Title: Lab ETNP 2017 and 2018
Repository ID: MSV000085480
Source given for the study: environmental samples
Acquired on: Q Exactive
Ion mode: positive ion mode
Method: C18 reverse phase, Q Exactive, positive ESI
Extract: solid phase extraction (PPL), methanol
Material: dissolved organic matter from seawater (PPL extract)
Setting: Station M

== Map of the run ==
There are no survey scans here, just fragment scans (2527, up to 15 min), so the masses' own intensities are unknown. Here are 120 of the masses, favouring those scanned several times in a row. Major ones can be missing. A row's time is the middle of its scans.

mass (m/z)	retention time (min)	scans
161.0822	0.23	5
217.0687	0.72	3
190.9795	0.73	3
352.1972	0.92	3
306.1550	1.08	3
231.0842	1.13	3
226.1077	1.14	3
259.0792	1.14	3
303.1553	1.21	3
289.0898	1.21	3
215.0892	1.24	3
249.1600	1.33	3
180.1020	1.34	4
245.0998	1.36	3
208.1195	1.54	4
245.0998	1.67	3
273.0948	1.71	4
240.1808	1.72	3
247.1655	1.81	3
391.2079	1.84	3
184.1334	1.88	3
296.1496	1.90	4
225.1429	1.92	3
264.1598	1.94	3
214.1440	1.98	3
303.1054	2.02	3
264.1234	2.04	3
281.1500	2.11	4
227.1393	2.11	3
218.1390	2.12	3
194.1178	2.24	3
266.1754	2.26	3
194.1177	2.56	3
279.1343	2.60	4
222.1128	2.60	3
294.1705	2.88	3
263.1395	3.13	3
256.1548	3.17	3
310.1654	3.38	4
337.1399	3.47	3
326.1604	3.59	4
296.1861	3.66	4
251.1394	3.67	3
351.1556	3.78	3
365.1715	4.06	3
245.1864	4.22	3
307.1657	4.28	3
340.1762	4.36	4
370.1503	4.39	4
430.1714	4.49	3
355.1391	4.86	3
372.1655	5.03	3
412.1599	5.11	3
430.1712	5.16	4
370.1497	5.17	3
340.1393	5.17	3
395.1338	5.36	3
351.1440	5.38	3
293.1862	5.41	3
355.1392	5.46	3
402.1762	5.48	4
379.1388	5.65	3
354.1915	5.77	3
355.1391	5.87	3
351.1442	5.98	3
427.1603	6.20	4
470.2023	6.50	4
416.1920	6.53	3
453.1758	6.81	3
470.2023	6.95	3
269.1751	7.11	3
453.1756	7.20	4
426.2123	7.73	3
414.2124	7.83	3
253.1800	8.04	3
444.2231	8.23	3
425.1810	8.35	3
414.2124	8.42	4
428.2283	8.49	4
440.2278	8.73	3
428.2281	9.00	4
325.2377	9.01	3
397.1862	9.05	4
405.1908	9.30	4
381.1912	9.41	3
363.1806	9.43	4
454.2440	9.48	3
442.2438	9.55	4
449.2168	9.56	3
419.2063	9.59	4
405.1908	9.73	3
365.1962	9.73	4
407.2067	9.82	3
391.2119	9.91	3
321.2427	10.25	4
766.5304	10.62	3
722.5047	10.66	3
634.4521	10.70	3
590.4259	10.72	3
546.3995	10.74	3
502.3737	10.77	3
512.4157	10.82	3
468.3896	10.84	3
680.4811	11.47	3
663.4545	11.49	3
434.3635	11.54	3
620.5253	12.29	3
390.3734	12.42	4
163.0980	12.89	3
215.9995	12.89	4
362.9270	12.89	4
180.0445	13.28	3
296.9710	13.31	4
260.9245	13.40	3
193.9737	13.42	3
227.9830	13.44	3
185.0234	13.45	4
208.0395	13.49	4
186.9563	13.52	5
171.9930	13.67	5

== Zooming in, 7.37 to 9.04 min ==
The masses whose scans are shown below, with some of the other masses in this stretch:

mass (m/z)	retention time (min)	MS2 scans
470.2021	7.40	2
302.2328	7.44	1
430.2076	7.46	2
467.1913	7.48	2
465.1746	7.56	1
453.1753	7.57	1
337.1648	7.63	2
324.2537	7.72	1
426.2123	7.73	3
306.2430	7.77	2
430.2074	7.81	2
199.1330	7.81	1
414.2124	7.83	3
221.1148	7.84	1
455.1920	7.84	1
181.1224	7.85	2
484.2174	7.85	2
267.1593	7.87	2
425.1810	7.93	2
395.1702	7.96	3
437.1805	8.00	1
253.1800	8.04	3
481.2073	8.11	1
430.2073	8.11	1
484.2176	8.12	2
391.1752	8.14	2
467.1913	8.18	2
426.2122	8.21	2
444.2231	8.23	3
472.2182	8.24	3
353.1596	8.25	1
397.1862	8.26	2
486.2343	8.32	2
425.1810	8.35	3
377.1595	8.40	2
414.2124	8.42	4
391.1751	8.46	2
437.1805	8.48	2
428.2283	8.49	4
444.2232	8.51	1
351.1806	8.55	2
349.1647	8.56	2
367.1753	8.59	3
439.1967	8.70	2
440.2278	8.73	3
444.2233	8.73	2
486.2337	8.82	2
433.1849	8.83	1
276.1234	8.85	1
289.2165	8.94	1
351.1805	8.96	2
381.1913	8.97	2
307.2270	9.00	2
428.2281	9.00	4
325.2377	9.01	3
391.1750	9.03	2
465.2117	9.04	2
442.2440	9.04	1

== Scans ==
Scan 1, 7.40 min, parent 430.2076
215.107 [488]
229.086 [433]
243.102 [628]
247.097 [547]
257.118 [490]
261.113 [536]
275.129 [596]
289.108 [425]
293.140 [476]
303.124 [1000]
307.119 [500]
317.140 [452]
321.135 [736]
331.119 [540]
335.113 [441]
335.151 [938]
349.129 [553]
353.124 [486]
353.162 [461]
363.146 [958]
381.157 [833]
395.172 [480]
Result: C20H32NO9+; most likely C20H28O9 as [M+NH4]+. No structure assigned.

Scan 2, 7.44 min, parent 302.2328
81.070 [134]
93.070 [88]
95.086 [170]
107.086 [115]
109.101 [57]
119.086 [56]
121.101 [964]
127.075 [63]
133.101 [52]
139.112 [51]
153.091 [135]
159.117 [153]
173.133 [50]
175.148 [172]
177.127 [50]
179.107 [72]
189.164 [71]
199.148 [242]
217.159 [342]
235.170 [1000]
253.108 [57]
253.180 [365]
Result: C16H32NO4+; most likely C16H28O4 as [M+NH4]+. No structure assigned. Estimated probability 0.89.
Assigned peaks: m/z 253.180 C15H25O3+; m/z 235.170 C15H23O2+; m/z 217.159 C15H21O+; m/z 199.148 C15H19+; m/z 189.164 C14H21+; m/z 175.148 C13H19+; m/z 173.133 C13H17+; m/z 159.117 C12H15+; m/z 153.091 C9H13O2+; m/z 139.112 C9H15O+ loss of C7H17NO3; m/z 133.101 C10H13+; m/z 127.075 C7H11O2+ loss of C9H21NO2; m/z 121.101 C9H13+; m/z 119.086 C9H11+; m/z 109.101 C8H13+ loss of C8H19NO4; m/z 107.086 C8H11+; m/z 95.086 C7H11+; m/z 93.070 C7H9+; m/z 81.070 C6H9+

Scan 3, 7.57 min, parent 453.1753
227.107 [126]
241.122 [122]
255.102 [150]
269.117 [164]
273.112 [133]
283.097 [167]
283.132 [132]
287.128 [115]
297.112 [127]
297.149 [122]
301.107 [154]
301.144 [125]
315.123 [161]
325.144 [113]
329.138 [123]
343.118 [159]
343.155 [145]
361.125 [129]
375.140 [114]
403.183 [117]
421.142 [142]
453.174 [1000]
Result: Best ion formula, uncertain: C22H29O10+. Another ion of the same compound would help confirm this. Estimated probability 0.84.
Assigned peaks: m/z 453.174 C22H29O10+ (precursor); m/z 343.155 C20H23O5+ loss of C2H6O5; m/z 343.118 C19H19O6+; m/z 329.138 C19H21O5+ loss of C3H8O5; m/z 325.144 C20H21O4+; m/z 315.123 C18H19O5+ loss of C4H10O5; m/z 301.144 C18H21O4+ loss of C4H8O6; m/z 301.107 C17H17O5+ loss of C5H12O5; m/z 297.149 C19H21O3+ loss of C3H8O7; m/z 287.128 C17H19O4+ loss of C5H10O6; m/z 283.132 C18H19O3+ loss of C4H10O7; m/z 273.112 C16H17O4+ loss of C6H12O6; m/z 269.117 C17H17O3+ loss of C5H12O7; m/z 255.102 C16H15O3+ loss of C6H14O7; m/z 241.122 C16H17O2+; m/z 227.107 C15H15O2+

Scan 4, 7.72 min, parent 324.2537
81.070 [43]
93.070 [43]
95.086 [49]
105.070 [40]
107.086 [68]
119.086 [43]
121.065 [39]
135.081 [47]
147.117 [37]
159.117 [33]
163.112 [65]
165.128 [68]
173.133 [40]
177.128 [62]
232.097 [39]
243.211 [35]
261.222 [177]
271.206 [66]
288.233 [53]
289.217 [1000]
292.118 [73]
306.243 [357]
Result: Ion formula C19H34NO3+; adduct and structure open. Estimated probability 1.00.
Assigned peaks: m/z 306.243 C19H32NO2+ loss of H2O; m/z 289.217 C19H29O2+ loss of H2O + NH3; m/z 288.233 C19H30NO+ loss of 2 H2O; m/z 271.206 C19H27O+ loss of 2 H2O + NH3; m/z 261.222 C18H29O+ loss of CH5NO2; m/z 177.128 C12H17O+ loss of C7H17NO2; m/z 173.133 C13H17+; m/z 165.128 C11H17O+ loss of C8H17NO2; m/z 163.112 C11H15O+ loss of C8H19NO2; m/z 135.081 C9H11O+ loss of C10H23NO2; m/z 119.086 C9H11+; m/z 107.086 C8H11+; m/z 95.086 C7H11+; m/z 93.070 C7H9+; m/z 81.070 C6H9+

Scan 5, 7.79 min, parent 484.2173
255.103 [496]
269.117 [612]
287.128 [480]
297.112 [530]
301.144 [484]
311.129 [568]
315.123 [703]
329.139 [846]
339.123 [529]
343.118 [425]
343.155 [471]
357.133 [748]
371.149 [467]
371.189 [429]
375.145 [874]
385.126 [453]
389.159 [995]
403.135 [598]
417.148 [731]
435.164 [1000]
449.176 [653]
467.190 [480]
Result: C23H34NO10+; most likely C23H30O10 as [M+NH4]+. No structure assigned. Estimated probability 0.95.
Assigned peaks: m/z 467.190 C23H31O10+ loss of NH3; m/z 435.164 C22H27O9+; m/z 389.159 C21H25O7+; m/z 375.145 C20H23O7+; m/z 371.149 C21H23O6+; m/z 357.133 C20H21O6+; m/z 343.155 C20H23O5+; m/z 339.123 C20H19O5+; m/z 301.144 C18H21O4+ loss of C5H13NO6; m/z 287.128 C17H19O4+ loss of C6H15NO6; m/z 255.103 C16H15O3+

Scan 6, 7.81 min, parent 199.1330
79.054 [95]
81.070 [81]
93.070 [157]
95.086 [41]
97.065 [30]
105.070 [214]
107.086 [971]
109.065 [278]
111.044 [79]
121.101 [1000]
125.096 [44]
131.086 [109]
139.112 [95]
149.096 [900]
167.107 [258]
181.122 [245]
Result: C11H19O3+; most likely C11H18O3 as [M+H]+. No structure assigned. Estimated probability 0.86.
Assigned peaks: m/z 181.122 C11H17O2+ loss of H2O; m/z 167.107 C10H15O2+ loss of CH4O; m/z 149.096 C10H13O+; m/z 139.112 C9H15O+ loss of C2H4O2; m/z 131.086 C10H11+; m/z 125.096 C8H13O+ loss of C3H6O2; m/z 121.101 C9H13+ loss of C2H6O3; m/z 111.044 C6H7O2+ loss of C5H12O; m/z 109.065 C7H9O+ loss of C4H10O2; m/z 107.086 C8H11+ loss of C3H8O3; m/z 105.070 C8H9+; m/z 95.086 C7H11+ loss of C4H8O3; m/z 93.070 C7H9+ loss of C4H10O3; m/z 81.070 C6H9+ loss of C5H10O3; m/z 79.054 C6H7+ loss of C5H12O3

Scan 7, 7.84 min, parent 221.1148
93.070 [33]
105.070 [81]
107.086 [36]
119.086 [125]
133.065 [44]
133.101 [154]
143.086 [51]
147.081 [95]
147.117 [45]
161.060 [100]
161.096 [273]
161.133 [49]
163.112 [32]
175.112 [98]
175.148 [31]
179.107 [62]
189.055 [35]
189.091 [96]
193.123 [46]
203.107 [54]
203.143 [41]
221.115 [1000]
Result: Elutes with scan 6, and the two masses fit one molecule, C11H18O3, as [M+H]+ there and [M+Na]+ here. The ion is then C11H18NaO3+.
Assigned peaks: m/z 221.115 C11H18NaO3+ (precursor); m/z 179.107 C11H15O2+; m/z 163.112 C11H15O+; m/z 161.096 C11H13O+; m/z 147.117 C11H15+; m/z 147.081 C10H11O+; m/z 143.086 C11H11+; m/z 133.101 C10H13+; m/z 133.065 C9H9O+; m/z 119.086 C9H11+; m/z 107.086 C8H11+ loss of C3H7NaO3; m/z 105.070 C8H9+; m/z 93.070 C7H9+ loss of C4H9NaO3

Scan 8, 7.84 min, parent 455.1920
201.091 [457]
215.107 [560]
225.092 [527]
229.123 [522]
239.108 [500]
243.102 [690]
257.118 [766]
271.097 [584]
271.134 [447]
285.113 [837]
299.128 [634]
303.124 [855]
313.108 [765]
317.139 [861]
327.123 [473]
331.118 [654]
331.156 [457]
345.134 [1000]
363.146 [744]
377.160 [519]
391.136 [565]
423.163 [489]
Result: Ion formula C22H31O10+; adduct and structure open. Estimated probability 0.94.
Assigned peaks: m/z 377.160 C20H25O7+ loss of C2H6O3; m/z 345.134 C19H21O6+; m/z 327.123 C19H19O5+; m/z 317.139 C18H21O5+ loss of C4H10O5; m/z 303.124 C17H19O5+ loss of C5H12O5; m/z 271.134 C17H19O3+ loss of C5H12O7; m/z 257.118 C16H17O3+ loss of C6H14O7; m/z 243.102 C15H15O3+; m/z 229.123 C15H17O2+; m/z 225.092 C15H13O2+; m/z 215.107 C14H15O2+; m/z 201.091 C13H13O2+

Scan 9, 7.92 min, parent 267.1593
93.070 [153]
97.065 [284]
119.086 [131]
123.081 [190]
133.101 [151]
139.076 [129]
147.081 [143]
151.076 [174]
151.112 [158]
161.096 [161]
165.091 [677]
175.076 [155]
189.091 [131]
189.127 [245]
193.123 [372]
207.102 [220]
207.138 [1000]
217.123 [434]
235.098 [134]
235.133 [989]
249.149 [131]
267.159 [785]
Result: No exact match. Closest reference: Methyl jasmonate, CCC=CCC1C(=O)CCC1CC(=O)OC ([M+H]+ 225.1485), shifted by +42.0106 (+C2H2O). That gives C15H22O4 ([M+H]+). The scaffold is a hypothesis.
Assigned peaks: m/z 267.159 C15H23O4+ (precursor); m/z 249.149 C15H21O3+ loss of H2O; m/z 235.133 C14H19O3+ loss of CH4O; m/z 217.123 C14H17O2+; m/z 207.138 C13H19O2+ loss of C2H4O2; m/z 207.102 C12H15O3+ loss of C3H8O; m/z 193.123 C12H17O2+ loss of C3H6O2; m/z 189.127 C13H17O+ loss of C2H6O3; m/z 165.091 C10H13O2+ loss of C5H10O2; m/z 161.096 C11H13O+ loss of C4H10O3; m/z 151.112 C10H15O+ loss of C5H8O3; m/z 151.076 C9H11O2+ loss of C6H12O2; m/z 147.081 C10H11O+ loss of C5H12O3; m/z 139.076 C8H11O2+ loss of C7H12O2; m/z 133.101 C10H13+ loss of C5H10O4; m/z 123.081 C8H11O+ loss of C7H12O3; m/z 119.086 C9H11+ loss of C6H12O4; m/z 97.065 C6H9O+ loss of C9H14O3; m/z 93.070 C7H9+ loss of C8H14O4

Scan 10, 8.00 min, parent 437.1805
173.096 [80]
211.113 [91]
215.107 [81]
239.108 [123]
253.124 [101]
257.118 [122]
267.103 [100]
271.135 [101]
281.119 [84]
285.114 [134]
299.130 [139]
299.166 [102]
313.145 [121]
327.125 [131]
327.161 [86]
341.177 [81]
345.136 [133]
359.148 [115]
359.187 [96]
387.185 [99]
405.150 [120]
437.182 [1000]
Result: Ion formula C22H29O9+; adduct and structure open.

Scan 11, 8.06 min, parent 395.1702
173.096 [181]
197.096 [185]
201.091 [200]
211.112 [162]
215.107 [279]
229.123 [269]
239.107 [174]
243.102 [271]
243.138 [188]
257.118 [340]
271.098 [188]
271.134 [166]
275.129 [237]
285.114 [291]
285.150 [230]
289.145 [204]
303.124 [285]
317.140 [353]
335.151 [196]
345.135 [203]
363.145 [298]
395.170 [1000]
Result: C20H27O8+; most likely C20H26O8 as [M+H]+. No structure assigned. Estimated probability 0.97.
Assigned peaks: m/z 395.170 C20H27O8+ (precursor); m/z 363.145 C19H23O7+ loss of CH4O; m/z 345.135 C19H21O6+; m/z 275.129 C16H19O4+ loss of C4H8O4; m/z 271.134 C17H19O3+ loss of C3H8O5; m/z 257.118 C16H17O3+ loss of C4H10O5; m/z 243.138 C16H19O2+ loss of C4H8O6; m/z 243.102 C15H15O3+ loss of C5H12O5; m/z 229.123 C15H17O2+ loss of C5H10O6; m/z 215.107 C14H15O2+ loss of C6H12O6; m/z 211.112 C15H15O+ loss of C5H12O7; m/z 201.091 C13H13O2+ loss of C7H14O6; m/z 197.096 C14H13O+ loss of C6H14O7; m/z 173.096 C12H13O+

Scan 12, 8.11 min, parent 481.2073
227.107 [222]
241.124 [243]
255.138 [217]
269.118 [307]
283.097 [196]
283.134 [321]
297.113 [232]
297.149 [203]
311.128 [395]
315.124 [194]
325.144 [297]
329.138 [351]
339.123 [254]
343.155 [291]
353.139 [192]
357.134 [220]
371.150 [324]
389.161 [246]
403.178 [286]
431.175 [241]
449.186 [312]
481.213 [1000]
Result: C24H33O10+; most likely C24H32O10 as [M+H]+. No structure assigned. Estimated probability 0.84.
Assigned peaks: m/z 371.150 C21H23O6+; m/z 353.139 C21H21O5+; m/z 343.155 C20H23O5+ loss of C4H10O5; m/z 329.138 C19H21O5+ loss of C5H12O5; m/z 315.124 C18H19O5+ loss of C6H14O5; m/z 297.149 C19H21O3+ loss of C5H12O7; m/z 283.134 C18H19O3+ loss of C6H14O7; m/z 269.118 C17H17O3+; m/z 255.138 C17H19O2+; m/z 227.107 C15H15O2+

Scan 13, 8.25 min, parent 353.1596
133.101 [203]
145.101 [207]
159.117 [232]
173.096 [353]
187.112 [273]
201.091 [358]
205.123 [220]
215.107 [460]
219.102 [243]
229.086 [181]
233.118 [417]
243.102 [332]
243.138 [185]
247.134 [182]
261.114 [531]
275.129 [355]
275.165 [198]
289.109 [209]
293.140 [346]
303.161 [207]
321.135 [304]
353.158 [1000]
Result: C18H25O7+; most likely C18H24O7 as [M+H]+. No structure assigned. Estimated probability 0.88.
Assigned peaks: m/z 353.158 C18H25O7+ (precursor); m/z 275.165 C17H23O3+ loss of CH2O4; m/z 247.134 C15H19O3+ loss of C3H6O4; m/z 243.138 C16H19O2+ loss of C2H6O5; m/z 243.102 C15H15O3+; m/z 233.118 C14H17O3+ loss of C4H8O4; m/z 219.102 C13H15O3+ loss of C5H10O4; m/z 215.107 C14H15O2+ loss of C4H10O5; m/z 205.123 C13H17O2+ loss of C5H8O5; m/z 201.091 C13H13O2+ loss of C5H12O5; m/z 187.112 C13H15O+ loss of C5H10O6; m/z 173.096 C12H13O+ loss of C6H12O6; m/z 159.117 C12H15+ loss of C6H10O7; m/z 145.101 C11H13+; m/z 133.101 C10H13+

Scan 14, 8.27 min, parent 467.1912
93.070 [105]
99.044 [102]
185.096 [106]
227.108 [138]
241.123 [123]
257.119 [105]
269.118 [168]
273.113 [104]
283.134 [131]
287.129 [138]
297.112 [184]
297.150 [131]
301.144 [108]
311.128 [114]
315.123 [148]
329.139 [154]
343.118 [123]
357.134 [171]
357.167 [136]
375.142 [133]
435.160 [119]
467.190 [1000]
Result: C23H31O10+; most likely C23H30O10 as [M+H]+. No structure assigned. Estimated probability 0.86.
Assigned peaks: m/z 467.190 C23H31O10+ (precursor); m/z 357.134 C20H21O6+; m/z 329.139 C19H21O5+ loss of C4H10O5; m/z 315.123 C18H19O5+ loss of C5H12O5; m/z 301.144 C18H21O4+ loss of C5H10O6; m/z 297.150 C19H21O3+ loss of C4H10O7; m/z 287.129 C17H19O4+ loss of C6H12O6; m/z 283.134 C18H19O3+ loss of C5H12O7; m/z 273.113 C16H17O4+ loss of C7H14O6; m/z 269.118 C17H17O3+ loss of C6H14O7; m/z 241.123 C16H17O2+; m/z 227.108 C15H15O2+; m/z 185.096 C13H13O+; m/z 99.044 C5H7O2+; m/z 93.070 C7H9+

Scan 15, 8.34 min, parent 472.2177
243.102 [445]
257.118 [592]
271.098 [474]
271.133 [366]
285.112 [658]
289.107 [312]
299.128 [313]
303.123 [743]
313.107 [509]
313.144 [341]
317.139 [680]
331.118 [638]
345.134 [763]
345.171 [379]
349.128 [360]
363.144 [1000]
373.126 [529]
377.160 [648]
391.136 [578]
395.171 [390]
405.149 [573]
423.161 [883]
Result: C22H34NO10+; most likely C22H30O10 as [M+NH4]+. No structure assigned.

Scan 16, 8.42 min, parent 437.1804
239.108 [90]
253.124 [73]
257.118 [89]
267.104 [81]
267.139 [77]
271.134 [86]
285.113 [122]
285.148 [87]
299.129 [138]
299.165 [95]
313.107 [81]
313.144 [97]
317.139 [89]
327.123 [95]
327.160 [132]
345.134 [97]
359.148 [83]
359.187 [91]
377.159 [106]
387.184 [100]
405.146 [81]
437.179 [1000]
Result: Best ion formula, uncertain: C22H29O9+. Estimated probability 0.57.
Assigned peaks: m/z 437.179 C22H29O9+ (precursor); m/z 377.159 C20H25O7+ loss of C2H4O2; m/z 345.134 C19H21O6+ loss of C3H8O3; m/z 327.160 C20H23O4+ loss of C2H6O5; m/z 327.123 C19H19O5+; m/z 317.139 C18H21O5+ loss of C4H8O4; m/z 313.144 C19H21O4+ loss of C3H8O5; m/z 299.165 C19H23O3+ loss of C3H6O6; m/z 299.129 C18H19O4+ loss of C4H10O5; m/z 285.148 C18H21O3+ loss of C4H8O6; m/z 285.113 C17H17O4+ loss of C5H12O5; m/z 271.134 C17H19O3+ loss of C5H10O6; m/z 267.139 C18H19O2+ loss of C4H10O7; m/z 257.118 C16H17O3+ loss of C6H12O6; m/z 239.108 C16H15O2+ loss of C6H14O7

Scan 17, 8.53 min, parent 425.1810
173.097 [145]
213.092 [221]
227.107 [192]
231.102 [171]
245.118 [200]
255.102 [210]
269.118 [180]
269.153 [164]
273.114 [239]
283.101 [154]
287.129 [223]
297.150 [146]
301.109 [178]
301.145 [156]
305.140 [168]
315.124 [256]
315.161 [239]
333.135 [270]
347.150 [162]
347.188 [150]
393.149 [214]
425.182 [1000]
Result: Ion formula C21H29O9+; adduct and structure open. Estimated probability 0.98.
Assigned peaks: m/z 425.182 C21H29O9+ (precursor); m/z 347.150 C19H23O6+ loss of C2H6O3; m/z 315.124 C18H19O5+; m/z 245.118 C15H17O3+ loss of C6H12O6; m/z 231.102 C14H15O3+ loss of C7H14O6; m/z 227.107 C15H15O2+ loss of C6H14O7; m/z 213.092 C14H13O2+; m/z 173.097 C12H13O+

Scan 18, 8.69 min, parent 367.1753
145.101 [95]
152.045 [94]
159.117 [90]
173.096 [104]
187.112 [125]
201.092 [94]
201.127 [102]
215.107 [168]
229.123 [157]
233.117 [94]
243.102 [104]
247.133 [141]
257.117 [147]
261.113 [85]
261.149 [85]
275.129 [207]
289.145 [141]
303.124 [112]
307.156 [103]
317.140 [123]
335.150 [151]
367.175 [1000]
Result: Ion formula C19H27O7+; adduct and structure open. Estimated probability 1.00.
Assigned peaks: m/z 367.175 C19H27O7+ (precursor); m/z 335.150 C18H23O6+ loss of CH4O; m/z 303.124 C17H19O5+; m/z 289.145 C17H21O4+ loss of C2H6O3; m/z 261.149 C16H21O3+ loss of C3H6O4; m/z 261.113 C15H17O4+ loss of C4H10O3; m/z 257.117 C16H17O3+; m/z 247.133 C15H19O3+ loss of C4H8O4; m/z 233.117 C14H17O3+ loss of C5H10O4; m/z 229.123 C15H17O2+ loss of C4H10O5; m/z 215.107 C14H15O2+ loss of C5H12O5; m/z 201.127 C14H17O+ loss of C5H10O6; m/z 201.092 C13H13O2+ loss of C6H14O5; m/z 187.112 C13H15O+ loss of C6H12O6; m/z 173.096 C12H13O+ loss of C7H14O6; m/z 159.117 C12H15+; m/z 145.101 C11H13+

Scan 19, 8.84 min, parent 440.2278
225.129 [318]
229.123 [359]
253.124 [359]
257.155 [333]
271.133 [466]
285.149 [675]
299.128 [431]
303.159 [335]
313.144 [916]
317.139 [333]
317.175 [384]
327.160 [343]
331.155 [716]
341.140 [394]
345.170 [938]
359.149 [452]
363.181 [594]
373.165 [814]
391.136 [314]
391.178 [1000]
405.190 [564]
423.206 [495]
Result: C22H34NO8+; most likely C22H30O8 as [M+NH4]+. No structure assigned. Estimated probability 0.97.
Assigned peaks: m/z 405.190 C22H29O7+ loss of H2O + NH3; m/z 373.165 C21H25O6+; m/z 363.181 C20H27O6+ loss of C2H7NO2; m/z 359.149 C20H23O6+; m/z 345.170 C20H25O5+; m/z 341.140 C20H21O5+; m/z 331.155 C19H23O5+; m/z 327.160 C20H23O4+; m/z 317.175 C19H25O4+ loss of C3H9NO4; m/z 313.144 C19H21O4+; m/z 303.159 C18H23O4+ loss of C4H11NO4; m/z 257.155 C17H21O2+ loss of C5H13NO6; m/z 229.123 C15H17O2+; m/z 225.129 C16H17O+

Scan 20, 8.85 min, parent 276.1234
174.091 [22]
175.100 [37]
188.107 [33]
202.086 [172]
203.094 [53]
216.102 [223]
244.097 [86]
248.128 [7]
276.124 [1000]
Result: Ion formula C15H18NO4+; adduct and structure open. Estimated probability 0.99.
Assigned peaks: m/z 276.124 C15H18NO4+ (precursor); m/z 244.097 C14H14NO3+ loss of CH4O; m/z 216.102 C13H14NO2+ loss of C2H4O2; m/z 203.094 C12H13NO2+•; m/z 202.086 C12H12NO2+ loss of C3H6O2; m/z 188.107 C12H14NO+ loss of C3H4O3; m/z 175.100 C11H13NO+•; m/z 174.091 C11H12NO+ loss of C4H6O3
Ranked candidates for C15H17NO4 [M+H]+: 0.28 COC(=O)CN1C=COC(C2=CC=CC(=O)C2(C)C)=C1; 0.72 none of these

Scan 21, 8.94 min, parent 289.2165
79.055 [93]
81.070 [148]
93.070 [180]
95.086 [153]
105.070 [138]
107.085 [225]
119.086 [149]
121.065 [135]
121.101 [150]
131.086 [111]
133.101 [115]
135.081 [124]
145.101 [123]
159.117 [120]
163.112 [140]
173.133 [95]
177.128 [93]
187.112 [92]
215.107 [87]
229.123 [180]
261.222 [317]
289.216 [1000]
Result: Ion formula C19H29O2+; adduct and structure open. Estimated probability 1.00.
Assigned peaks: m/z 289.216 C19H29O2+ (precursor); m/z 261.222 C18H29O+ loss of CO; m/z 187.112 C13H15O+ loss of C6H14O; m/z 177.128 C12H17O+ loss of C7H12O; m/z 173.133 C13H17+ loss of C6H12O2; m/z 163.112 C11H15O+ loss of C8H14O; m/z 159.117 C12H15+ loss of C7H14O2; m/z 145.101 C11H13+ loss of C8H16O2; m/z 135.081 C9H11O+ loss of C10H18O; m/z 133.101 C10H13+ loss of C9H16O2; m/z 131.086 C10H11+ loss of C9H18O2; m/z 121.101 C9H13+ loss of C10H16O2; m/z 121.065 C8H9O+ loss of C11H20O; m/z 119.086 C9H11+ loss of C10H18O2; m/z 107.085 C8H11+ loss of C11H18O2; m/z 105.070 C8H9+ loss of C11H20O2; m/z 95.086 C7H11+ loss of C12H18O2; m/z 93.070 C7H9+ loss of C12H20O2; m/z 81.070 C6H9+; m/z 79.055 C6H7+

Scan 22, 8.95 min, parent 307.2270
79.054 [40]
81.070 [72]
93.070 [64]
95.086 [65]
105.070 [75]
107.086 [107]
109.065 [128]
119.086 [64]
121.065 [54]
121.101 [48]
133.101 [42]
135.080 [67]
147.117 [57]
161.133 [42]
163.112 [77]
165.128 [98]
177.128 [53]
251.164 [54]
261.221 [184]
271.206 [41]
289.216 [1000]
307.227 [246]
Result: Ion formula C19H31O3+; adduct and structure open. Estimated probability 1.00.
Assigned peaks: m/z 307.227 C19H31O3+ (precursor); m/z 289.216 C19H29O2+ loss of H2O; m/z 271.206 C19H27O+ loss of 2 H2O; m/z 261.221 C18H29O+ loss of CH2O2; m/z 251.164 C15H23O3+ loss of C4H8; m/z 177.128 C12H17O+ loss of C7H14O2; m/z 165.128 C11H17O+ loss of C8H14O2; m/z 163.112 C11H15O+ loss of C8H16O2; m/z 161.133 C12H17+ loss of C7H14O3; m/z 147.117 C11H15+ loss of C8H16O3; m/z 135.080 C9H11O+ loss of C10H20O2; m/z 133.101 C10H13+ loss of C9H18O3; m/z 121.101 C9H13+ loss of C10H18O3; m/z 121.065 C8H9O+ loss of C11H22O2; m/z 119.086 C9H11+ loss of C10H20O3; m/z 109.065 C7H9O+ loss of C12H22O2; m/z 107.086 C8H11+; m/z 105.070 C8H9+; m/z 95.086 C7H11+; m/z 93.070 C7H9+; m/z 81.070 C6H9+; m/z 79.054 C6H7+

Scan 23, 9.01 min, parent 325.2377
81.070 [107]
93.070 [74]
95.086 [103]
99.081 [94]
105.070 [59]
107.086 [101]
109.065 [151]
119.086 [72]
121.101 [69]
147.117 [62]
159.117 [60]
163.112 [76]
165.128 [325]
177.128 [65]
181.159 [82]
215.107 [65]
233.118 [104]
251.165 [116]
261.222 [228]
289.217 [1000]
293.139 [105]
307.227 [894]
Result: C19H33O4+; most likely C19H32O4 as [M+H]+. No structure assigned. Estimated probability 0.93.
Assigned peaks: m/z 307.227 C19H31O3+ loss of H2O; m/z 289.217 C19H29O2+ loss of 2 H2O; m/z 261.222 C18H29O+ loss of CH2O2 + H2O; m/z 251.165 C15H23O3+ loss of C4H10O; m/z 181.159 C12H21O+ loss of C7H12O3; m/z 177.128 C12H17O+ loss of C7H16O3; m/z 165.128 C11H17O+ loss of C8H16O3; m/z 163.112 C11H15O+ loss of C8H18O3; m/z 159.117 C12H15+; m/z 147.117 C11H15+ loss of C8H18O4; m/z 121.101 C9H13+; m/z 119.086 C9H11+; m/z 109.065 C7H9O+; m/z 107.086 C8H11+; m/z 105.070 C8H9+; m/z 99.081 C6H11O+; m/z 95.086 C7H11+; m/z 93.070 C7H9+; m/z 81.070 C6H9+

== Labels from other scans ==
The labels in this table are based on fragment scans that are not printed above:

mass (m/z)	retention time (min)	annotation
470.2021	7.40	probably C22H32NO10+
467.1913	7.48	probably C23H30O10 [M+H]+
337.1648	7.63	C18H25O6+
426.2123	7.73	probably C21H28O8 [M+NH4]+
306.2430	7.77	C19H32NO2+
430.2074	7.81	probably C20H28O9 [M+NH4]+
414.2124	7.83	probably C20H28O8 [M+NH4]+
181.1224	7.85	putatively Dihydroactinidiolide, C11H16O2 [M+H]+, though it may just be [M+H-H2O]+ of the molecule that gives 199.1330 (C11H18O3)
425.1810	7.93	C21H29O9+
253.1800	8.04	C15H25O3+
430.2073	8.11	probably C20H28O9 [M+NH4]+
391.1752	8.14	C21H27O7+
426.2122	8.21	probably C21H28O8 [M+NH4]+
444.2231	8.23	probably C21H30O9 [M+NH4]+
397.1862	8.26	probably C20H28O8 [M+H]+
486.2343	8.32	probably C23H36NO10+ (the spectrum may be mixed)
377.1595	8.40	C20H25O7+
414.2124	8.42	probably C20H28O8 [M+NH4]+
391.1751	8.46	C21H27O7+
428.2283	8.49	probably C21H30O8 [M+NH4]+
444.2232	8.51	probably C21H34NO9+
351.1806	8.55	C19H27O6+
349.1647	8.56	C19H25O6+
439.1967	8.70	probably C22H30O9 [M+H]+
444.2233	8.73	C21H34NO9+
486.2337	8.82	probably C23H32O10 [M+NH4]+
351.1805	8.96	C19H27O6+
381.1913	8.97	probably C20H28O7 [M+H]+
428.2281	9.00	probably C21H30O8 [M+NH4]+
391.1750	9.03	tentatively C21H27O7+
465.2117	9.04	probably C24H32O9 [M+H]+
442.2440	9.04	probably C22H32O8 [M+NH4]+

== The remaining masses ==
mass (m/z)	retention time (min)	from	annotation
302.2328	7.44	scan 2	probably C16H28O4 [M+NH4]+
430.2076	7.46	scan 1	probably C20H28O9 [M+NH4]+
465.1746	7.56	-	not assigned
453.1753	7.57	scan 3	tentatively C22H29O10+
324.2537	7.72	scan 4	C19H34NO3+
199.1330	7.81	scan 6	probably C11H18O3 [M+H]+
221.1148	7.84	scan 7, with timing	probably [M+Na]+ of the molecule that gives 199.1330 (C11H18O3)
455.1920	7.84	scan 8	C22H31O10+
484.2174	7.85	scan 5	probably C23H30O10 [M+NH4]+
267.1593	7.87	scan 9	probably C15H22O4 [M+H]+
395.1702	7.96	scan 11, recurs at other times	probably C20H26O8 [M+H]+ (perhaps background, or a peak's tail)
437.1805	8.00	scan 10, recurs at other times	probably C22H29O9+ (perhaps background, or a peak's tail)
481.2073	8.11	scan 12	probably C24H32O10 [M+H]+
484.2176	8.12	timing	probably [M+NH4]+ of the molecule that gives 467.1913 (C23H30O10)
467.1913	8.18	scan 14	probably C23H30O10 [M+H]+
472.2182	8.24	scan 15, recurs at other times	probably C22H30O10 [M+NH4]+ (perhaps background, or a peak's tail)
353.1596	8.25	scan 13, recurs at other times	probably C18H24O7 [M+H]+ (perhaps background, or a peak's tail)
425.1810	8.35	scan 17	C21H29O9+
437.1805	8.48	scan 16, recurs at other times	tentatively C22H29O9+ (perhaps background, or a peak's tail)
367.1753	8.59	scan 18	C19H27O7+
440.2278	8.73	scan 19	probably C22H30O8 [M+NH4]+
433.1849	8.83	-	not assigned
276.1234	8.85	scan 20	C15H18NO4+
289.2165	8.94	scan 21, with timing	probably [M+H-2H2O]+ of the molecule that gives 325.2377 (C19H32O4)
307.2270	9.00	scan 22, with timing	probably [M+H-H2O]+ of the molecule that gives 325.2377 (C19H32O4)
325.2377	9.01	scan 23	probably C19H32O4 [M+H]+

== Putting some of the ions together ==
- At 7.81 min, 2 masses probably come from one molecule, C11H18O3: 199.1330 [M+H]+ and 221.1148 [M+Na]+.
- At 8.18 min, 2 masses probably come from one molecule, C23H30O10: 467.1913 [M+H]+ and 484.2176 [M+NH4]+.
- At 9.01 min, 3 masses probably come from one molecule, C19H32O4: 325.2377 [M+H]+, 307.2270 [M+H-H2O]+ and 289.2165 [M+H-2H2O]+.